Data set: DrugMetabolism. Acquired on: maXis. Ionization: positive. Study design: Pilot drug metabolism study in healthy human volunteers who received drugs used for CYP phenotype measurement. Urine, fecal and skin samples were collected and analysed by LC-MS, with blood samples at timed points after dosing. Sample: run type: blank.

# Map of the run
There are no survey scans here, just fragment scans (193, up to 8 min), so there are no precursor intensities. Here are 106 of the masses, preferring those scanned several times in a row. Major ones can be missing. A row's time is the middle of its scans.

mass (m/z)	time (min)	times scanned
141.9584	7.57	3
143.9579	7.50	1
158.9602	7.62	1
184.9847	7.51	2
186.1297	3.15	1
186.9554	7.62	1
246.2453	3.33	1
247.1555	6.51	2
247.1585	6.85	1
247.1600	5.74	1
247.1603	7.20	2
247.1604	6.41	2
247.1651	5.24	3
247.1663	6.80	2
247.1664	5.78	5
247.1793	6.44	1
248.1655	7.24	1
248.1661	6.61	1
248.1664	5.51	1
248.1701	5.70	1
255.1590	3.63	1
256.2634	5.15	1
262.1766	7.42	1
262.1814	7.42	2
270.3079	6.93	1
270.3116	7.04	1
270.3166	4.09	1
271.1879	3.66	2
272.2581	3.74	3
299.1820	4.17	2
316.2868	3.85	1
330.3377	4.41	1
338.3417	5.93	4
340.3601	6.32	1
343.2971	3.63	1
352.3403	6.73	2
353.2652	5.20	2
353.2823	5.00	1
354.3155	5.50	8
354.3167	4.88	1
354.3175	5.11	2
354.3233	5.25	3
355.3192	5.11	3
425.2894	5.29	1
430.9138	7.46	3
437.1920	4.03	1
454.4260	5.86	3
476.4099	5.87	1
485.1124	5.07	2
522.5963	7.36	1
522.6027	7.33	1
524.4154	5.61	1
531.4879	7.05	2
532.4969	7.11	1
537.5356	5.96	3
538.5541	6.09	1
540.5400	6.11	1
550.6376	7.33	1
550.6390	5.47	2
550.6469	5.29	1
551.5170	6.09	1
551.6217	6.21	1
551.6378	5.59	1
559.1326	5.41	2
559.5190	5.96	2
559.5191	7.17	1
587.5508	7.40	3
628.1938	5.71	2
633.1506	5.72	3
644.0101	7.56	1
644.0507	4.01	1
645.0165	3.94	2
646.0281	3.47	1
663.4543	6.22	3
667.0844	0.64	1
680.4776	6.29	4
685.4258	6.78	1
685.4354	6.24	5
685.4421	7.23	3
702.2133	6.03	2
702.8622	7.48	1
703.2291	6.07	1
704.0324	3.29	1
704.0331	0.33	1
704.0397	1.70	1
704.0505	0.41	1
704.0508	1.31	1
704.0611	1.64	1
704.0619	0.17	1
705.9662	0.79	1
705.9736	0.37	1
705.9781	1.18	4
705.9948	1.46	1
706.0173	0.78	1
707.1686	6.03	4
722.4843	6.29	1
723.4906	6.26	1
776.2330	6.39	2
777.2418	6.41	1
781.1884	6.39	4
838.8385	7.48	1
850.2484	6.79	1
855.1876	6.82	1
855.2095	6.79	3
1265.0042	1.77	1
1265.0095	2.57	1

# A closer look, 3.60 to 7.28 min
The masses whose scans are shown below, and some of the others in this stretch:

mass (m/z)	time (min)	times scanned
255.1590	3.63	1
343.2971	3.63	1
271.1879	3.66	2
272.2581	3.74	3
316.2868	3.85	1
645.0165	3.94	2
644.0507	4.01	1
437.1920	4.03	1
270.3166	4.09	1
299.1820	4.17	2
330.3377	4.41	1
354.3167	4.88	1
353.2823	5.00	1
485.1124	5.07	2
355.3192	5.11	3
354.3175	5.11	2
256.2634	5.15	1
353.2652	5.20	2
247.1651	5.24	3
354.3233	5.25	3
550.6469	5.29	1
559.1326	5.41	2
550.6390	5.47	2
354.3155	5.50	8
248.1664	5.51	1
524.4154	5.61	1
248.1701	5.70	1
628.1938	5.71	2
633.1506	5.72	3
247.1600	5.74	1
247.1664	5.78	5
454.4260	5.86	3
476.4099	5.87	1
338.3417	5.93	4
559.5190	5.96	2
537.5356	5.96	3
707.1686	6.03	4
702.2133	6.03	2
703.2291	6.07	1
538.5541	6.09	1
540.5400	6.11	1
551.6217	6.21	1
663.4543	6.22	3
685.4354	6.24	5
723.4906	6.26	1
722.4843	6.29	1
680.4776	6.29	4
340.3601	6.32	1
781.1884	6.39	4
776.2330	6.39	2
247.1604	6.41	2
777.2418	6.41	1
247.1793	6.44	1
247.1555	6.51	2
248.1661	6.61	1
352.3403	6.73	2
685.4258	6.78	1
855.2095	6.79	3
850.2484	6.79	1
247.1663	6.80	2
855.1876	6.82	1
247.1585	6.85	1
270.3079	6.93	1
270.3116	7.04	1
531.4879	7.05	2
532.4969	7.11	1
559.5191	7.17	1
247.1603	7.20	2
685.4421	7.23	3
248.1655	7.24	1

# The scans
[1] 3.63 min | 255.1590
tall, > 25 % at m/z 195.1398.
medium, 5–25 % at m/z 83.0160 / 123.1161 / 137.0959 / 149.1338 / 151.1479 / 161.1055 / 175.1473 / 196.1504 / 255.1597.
Composition C14H23O4+; not identified further. A better scan would help confirm this.

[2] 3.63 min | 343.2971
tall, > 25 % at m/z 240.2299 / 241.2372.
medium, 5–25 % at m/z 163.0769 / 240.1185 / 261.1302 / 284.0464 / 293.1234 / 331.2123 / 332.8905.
Best ion formula, uncertain: C19H39N2O3+. Confidence 0.72.
Assigned peaks:
- m/z 240.2299 C15H30NO+

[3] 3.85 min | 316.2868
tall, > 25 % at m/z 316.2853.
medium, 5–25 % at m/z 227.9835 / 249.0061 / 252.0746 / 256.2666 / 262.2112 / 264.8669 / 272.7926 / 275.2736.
Best ion formula, uncertain: C18H38NO3+. A better scan would help confirm this.

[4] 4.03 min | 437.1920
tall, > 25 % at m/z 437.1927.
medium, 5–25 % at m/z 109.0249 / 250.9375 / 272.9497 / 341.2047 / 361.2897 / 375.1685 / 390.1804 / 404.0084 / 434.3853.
Best ion formula, uncertain: C24H30NaO6+. Another ion of the same compound would help confirm this.

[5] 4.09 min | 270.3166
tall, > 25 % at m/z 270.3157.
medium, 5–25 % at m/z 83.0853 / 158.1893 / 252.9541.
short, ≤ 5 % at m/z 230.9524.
Best ion formula, uncertain: C18H40N+. Confidence 0.80. Class: Organonitrogen compounds.
Assigned peaks:
- m/z 270.3157 C18H40N+ (precursor)
- m/z 158.1893 C10H24N+
- m/z 83.0853 C6H11+

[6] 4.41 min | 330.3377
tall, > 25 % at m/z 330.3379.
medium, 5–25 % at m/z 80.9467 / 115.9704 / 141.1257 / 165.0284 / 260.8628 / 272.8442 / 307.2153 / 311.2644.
Best ion formula, uncertain: C20H44NO2+. A better scan would help confirm this.

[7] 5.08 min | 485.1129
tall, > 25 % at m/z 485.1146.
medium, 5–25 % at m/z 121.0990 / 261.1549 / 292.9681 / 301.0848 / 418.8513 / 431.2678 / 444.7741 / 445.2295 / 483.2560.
Composition C23H21F3N2NaO3S+; not identified further. Another ion of the same compound would help confirm this.

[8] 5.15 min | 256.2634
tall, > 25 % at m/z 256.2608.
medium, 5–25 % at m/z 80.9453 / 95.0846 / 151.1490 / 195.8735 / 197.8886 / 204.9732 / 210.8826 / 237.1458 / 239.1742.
Best ion formula, uncertain: C16H34NO+. A better scan would help confirm this.

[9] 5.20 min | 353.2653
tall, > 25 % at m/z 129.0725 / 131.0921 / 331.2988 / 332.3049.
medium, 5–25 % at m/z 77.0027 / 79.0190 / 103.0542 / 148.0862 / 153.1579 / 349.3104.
Low-mass fragments fit 103.0542 C8H7+.

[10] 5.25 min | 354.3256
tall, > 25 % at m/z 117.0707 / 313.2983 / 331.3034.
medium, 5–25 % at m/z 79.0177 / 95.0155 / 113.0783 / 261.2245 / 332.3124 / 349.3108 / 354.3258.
Low-mass fragments fit 79.0177 C5H3O+.

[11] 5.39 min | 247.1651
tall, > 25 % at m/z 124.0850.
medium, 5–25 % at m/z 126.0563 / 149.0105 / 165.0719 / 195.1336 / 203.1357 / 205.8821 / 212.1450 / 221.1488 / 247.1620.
Best ion formula, uncertain: C12H19N6+. A better scan would help confirm this. Confidence 0.83.
Assigned peaks:
- m/z 221.1488 C10H17N6+ loss of C2H2
- m/z 195.1336 C8H15N6+ loss of C4H4
- m/z 124.0850 C6H10N3+

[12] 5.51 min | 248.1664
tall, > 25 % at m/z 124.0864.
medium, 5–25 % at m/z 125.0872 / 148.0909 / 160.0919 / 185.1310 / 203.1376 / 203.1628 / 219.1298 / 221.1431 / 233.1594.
Ranked ion formulas (unconfirmed): C15H22NO2+, score 0.17.

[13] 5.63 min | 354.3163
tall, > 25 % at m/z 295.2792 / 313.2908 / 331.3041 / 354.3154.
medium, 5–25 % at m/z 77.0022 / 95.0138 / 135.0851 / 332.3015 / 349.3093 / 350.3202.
No annotation.

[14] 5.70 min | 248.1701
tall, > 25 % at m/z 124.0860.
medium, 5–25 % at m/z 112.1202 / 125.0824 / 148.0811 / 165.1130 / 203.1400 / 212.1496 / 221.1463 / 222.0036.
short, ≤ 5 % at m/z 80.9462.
Best ion formula, uncertain: C12H19N6+. The selected precursor is its M+1 isotope peak. Confidence 0.82.

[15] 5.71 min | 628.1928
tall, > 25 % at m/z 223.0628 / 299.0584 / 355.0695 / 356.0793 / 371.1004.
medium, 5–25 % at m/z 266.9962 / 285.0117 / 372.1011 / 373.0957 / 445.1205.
No annotation.

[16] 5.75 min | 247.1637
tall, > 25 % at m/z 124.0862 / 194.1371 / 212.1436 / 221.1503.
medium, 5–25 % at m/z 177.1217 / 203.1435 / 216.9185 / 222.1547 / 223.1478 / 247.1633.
Best ion formula, uncertain: C12H19N6+. A better scan would help confirm this.

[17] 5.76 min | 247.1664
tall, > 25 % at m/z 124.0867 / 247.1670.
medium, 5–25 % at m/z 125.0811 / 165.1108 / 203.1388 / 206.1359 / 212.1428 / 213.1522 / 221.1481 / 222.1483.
Best ion formula, uncertain: C12H19N6+. A better scan would help confirm this. Confidence 0.90.
Assigned peaks:
- m/z 247.1670 C12H19N6+ (precursor)
- m/z 221.1481 C10H17N6+ loss of C2H2
- m/z 125.0811 C5H9N4+
- m/z 124.0867 C6H10N3+

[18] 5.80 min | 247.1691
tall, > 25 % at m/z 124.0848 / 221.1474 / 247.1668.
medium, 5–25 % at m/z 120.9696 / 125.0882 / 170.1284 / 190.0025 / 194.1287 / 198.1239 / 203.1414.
Best ion formula, uncertain: C12H19N6+. A better scan would help confirm this. Confidence 0.88.
Assigned peaks:
- m/z 247.1668 C12H19N6+ (precursor)
- m/z 124.0848 C6H10N3+

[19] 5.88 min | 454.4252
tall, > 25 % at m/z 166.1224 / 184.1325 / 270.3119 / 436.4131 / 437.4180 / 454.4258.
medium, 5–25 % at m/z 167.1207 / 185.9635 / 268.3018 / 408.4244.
[M+H]+ of C28H55NO3; a weak lead is 10-(octadecylamino)-10-oxodecanoic acid, CCCCCCCCCCCCCCCCCCNC(=O)CCCCCCCCC(=O)O or something close to it. Confidence 0.62. Class: Fatty Acyls.
Assigned peaks:
- m/z 454.4258 C28H56NO3+ (precursor)
- m/z 436.4131 C28H54NO2+ loss of H2O
- m/z 270.3119 C18H40N+
- m/z 184.1325 C10H18NO2+
- m/z 166.1224 C10H16NO+

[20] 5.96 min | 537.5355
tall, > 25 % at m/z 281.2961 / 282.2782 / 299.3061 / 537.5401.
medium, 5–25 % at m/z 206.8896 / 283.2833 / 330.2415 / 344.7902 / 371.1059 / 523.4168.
Ranked ion formulas (unconfirmed): C34H69N2O2+, score 0.32.

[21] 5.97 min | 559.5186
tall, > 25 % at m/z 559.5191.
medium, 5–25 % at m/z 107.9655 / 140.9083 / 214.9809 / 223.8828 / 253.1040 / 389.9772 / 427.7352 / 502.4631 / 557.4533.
Best ion formula, uncertain: C34H68N2NaO2+. Another ion of the same compound would help confirm this.

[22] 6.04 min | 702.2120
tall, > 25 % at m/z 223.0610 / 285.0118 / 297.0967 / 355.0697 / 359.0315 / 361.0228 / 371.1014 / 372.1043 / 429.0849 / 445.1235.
Reads as siloxane background ion. A better scan would help confirm this. Confidence 0.93.

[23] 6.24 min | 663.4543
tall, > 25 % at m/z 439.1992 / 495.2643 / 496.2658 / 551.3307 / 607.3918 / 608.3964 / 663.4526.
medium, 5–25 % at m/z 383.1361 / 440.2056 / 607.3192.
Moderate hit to Tris(2,4-di-tert-butylphenyl)phosphate, CC(C)(C)c1ccc(OP(=O)(Oc2ccc(C(C)(C)C)cc2C(C)(C)C)Oc2ccc(C(C)(C)C)cc2C(C)(C)C)c(C(C)(C)C)c1; C42H63O4P as [M+H]+. The formula is firmer than the structure. (Organic phosphoric acids and derivatives).
Assigned peaks:
- m/z 663.4526 C42H64O4P+ (precursor)
- m/z 607.3918 C38H56O4P+ loss of C4H8
- m/z 551.3307 C34H48O4P+
- m/z 495.2643 C30H40O4P+
- m/z 439.1992 C26H32O4P+
- m/z 383.1361 C22H24O4P+

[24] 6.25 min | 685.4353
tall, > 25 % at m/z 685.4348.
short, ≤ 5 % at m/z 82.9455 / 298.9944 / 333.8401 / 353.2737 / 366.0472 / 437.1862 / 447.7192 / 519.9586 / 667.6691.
Elutes with scan 23, and together they fit one molecule, C42H63O4P, as [M+H]+ there and [M+Na]+ here. The ion is then C42H63NaO4P+.

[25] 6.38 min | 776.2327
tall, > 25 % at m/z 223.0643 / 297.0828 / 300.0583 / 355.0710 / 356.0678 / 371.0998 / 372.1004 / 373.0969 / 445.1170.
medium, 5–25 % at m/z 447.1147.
Reads as siloxane background ion. A better scan would help confirm this. Confidence 0.93.

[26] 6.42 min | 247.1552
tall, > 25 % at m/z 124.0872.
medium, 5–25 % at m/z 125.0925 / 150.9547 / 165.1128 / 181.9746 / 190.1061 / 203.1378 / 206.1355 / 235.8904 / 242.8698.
Ranked ion formulas (unconfirmed): C13H19N4O+, score 0.09.

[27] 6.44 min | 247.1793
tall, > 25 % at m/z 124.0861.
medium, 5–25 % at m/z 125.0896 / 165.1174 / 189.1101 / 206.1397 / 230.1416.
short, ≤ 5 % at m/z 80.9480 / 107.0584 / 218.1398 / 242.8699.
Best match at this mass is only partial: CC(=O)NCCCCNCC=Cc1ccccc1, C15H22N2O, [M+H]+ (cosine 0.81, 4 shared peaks). Ranked ion formulas (unconfirmed): C15H23N2O+, score 0.53. If right, neutral C15H22N2O, [M+H]+.

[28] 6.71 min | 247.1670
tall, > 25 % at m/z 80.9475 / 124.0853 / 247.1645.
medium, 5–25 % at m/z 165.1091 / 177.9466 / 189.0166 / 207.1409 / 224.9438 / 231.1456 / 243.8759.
Best ion formula, uncertain: C12H19N6+. A better scan would help confirm this. Confidence 0.90.
Assigned peaks:
- m/z 247.1645 C12H19N6+ (precursor)
- m/z 124.0853 C6H10N3+

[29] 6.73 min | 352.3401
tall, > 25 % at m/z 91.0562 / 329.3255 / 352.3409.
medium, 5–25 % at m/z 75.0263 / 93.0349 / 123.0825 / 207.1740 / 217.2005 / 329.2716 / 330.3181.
No annotation.

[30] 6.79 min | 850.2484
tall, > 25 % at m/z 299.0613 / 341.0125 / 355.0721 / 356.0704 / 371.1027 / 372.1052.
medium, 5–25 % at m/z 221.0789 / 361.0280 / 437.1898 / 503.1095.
Reads as siloxane background ion. A better scan would help confirm this. Confidence 0.93.

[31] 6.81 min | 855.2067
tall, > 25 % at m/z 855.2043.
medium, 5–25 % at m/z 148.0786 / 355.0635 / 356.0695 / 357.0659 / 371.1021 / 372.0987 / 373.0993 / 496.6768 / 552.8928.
Best ion formula, uncertain: C42H40NaO18+. A better scan would help confirm this. Confidence 0.75.

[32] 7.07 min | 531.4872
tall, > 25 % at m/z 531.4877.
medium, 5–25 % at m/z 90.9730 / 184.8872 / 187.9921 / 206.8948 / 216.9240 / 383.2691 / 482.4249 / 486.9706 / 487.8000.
Composition C32H64N2NaO2+; not identified further. Another ion of the same compound would help confirm this.

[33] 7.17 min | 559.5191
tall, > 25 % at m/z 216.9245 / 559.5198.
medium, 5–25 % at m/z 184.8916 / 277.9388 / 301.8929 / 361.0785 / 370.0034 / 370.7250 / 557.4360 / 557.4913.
Composition C34H68N2NaO2+; not identified further. Another ion of the same compound would help confirm this. Much of the strong signal is not assigned to this ion.

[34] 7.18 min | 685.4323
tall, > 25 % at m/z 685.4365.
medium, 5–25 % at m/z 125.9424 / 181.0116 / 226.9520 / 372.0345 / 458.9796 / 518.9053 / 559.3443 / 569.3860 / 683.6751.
Best ion formula, uncertain: C42H63NaO4P+. Another ion of the same compound would help confirm this.

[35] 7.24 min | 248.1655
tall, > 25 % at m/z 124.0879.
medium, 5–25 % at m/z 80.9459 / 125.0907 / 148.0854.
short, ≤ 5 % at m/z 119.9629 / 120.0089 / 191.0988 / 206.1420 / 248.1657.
Ranked ion formulas (unconfirmed): C15H22NO2+, score 0.55. If right, neutral C15H21NO2, [M+H]+.

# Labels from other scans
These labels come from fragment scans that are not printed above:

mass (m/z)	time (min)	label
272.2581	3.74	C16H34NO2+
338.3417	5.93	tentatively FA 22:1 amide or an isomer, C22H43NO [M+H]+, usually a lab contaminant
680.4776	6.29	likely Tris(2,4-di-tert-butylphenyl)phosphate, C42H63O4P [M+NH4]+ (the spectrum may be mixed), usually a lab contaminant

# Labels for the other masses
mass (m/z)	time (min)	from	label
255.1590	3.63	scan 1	probably C14H23O4+
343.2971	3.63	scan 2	tentatively C19H39N2O3+
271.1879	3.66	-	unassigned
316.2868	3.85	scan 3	tentatively C18H38NO3+
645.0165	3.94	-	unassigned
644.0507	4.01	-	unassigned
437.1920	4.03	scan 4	tentatively C24H30NaO6+
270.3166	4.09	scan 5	tentatively C18H40N+
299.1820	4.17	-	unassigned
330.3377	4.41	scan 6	tentatively C20H44NO2+
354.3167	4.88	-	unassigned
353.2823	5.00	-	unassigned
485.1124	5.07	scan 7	probably C23H21F3N2NaO3S+
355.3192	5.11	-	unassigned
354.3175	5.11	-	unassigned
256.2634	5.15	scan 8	tentatively C16H34NO+
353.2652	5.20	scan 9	unassigned
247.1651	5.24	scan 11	tentatively C12H19N6+
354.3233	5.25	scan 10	unassigned
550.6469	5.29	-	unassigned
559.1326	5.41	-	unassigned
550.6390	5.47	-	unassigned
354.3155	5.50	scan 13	unassigned
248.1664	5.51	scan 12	unassigned
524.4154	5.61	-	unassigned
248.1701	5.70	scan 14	perhaps an isotope peak of C12H19N6+
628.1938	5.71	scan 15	unassigned
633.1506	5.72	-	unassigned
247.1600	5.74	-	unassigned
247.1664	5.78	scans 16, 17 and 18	tentatively C12H19N6+
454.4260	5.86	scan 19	tentatively 10-(octadecylamino)-10-oxodecanoic acid or an isomer, C28H55NO3 [M+H]+, usually a lab contaminant
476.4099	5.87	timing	probably [M+Na]+ of the molecule that gives 454.4260 (tentatively 10-(octadecylamino)-10-oxodecanoic acid or an isomer), usually a lab contaminant
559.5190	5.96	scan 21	tentatively C34H68N2NaO2+
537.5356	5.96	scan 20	unassigned
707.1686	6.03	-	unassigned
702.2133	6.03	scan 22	probably a siloxane background ion
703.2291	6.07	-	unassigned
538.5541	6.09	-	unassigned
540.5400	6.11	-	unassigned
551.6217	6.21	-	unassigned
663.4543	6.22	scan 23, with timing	probably [M+H]+ of the molecule that gives 680.4776 (likely Tris(2,4-di-tert-butylphenyl)phosphate), usually a lab contaminant
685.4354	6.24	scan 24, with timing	probably [M+Na]+ of the molecule that gives 680.4776 (likely Tris(2,4-di-tert-butylphenyl)phosphate), usually a lab contaminant
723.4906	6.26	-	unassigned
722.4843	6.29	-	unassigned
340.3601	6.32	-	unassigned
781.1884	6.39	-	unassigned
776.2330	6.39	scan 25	probably a siloxane background ion
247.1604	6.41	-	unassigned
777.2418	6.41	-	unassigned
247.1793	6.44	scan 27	unassigned
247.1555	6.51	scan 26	unassigned
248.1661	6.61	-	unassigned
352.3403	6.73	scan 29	unassigned
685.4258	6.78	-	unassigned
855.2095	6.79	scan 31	tentatively C42H40NaO18+
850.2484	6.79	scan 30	probably a siloxane background ion
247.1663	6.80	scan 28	tentatively C12H19N6+
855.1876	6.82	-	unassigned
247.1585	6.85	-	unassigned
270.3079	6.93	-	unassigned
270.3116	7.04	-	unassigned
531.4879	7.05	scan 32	probably C32H64N2NaO2+
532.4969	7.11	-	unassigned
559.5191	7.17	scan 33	probably C34H68N2NaO2+ (the spectrum may be mixed)
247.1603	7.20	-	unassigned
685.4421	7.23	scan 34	tentatively C42H63NaO4P+
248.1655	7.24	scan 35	unassigned

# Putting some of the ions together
- At 5.86 min, 2 masses probably come from one molecule, tentatively 10-(octadecylamino)-10-oxodecanoic acid or an isomer (C28H55NO3), usually a lab contaminant: 454.4260 [M+H]+ and 476.4099 [M+Na]+.
- At 6.29 min, 3 masses probably come from one molecule, likely Tris(2,4-di-tert-butylphenyl)phosphate (C42H63O4P), usually a lab contaminant: 680.4776 [M+NH4]+, 663.4543 [M+H]+ and 685.4354 [M+Na]+.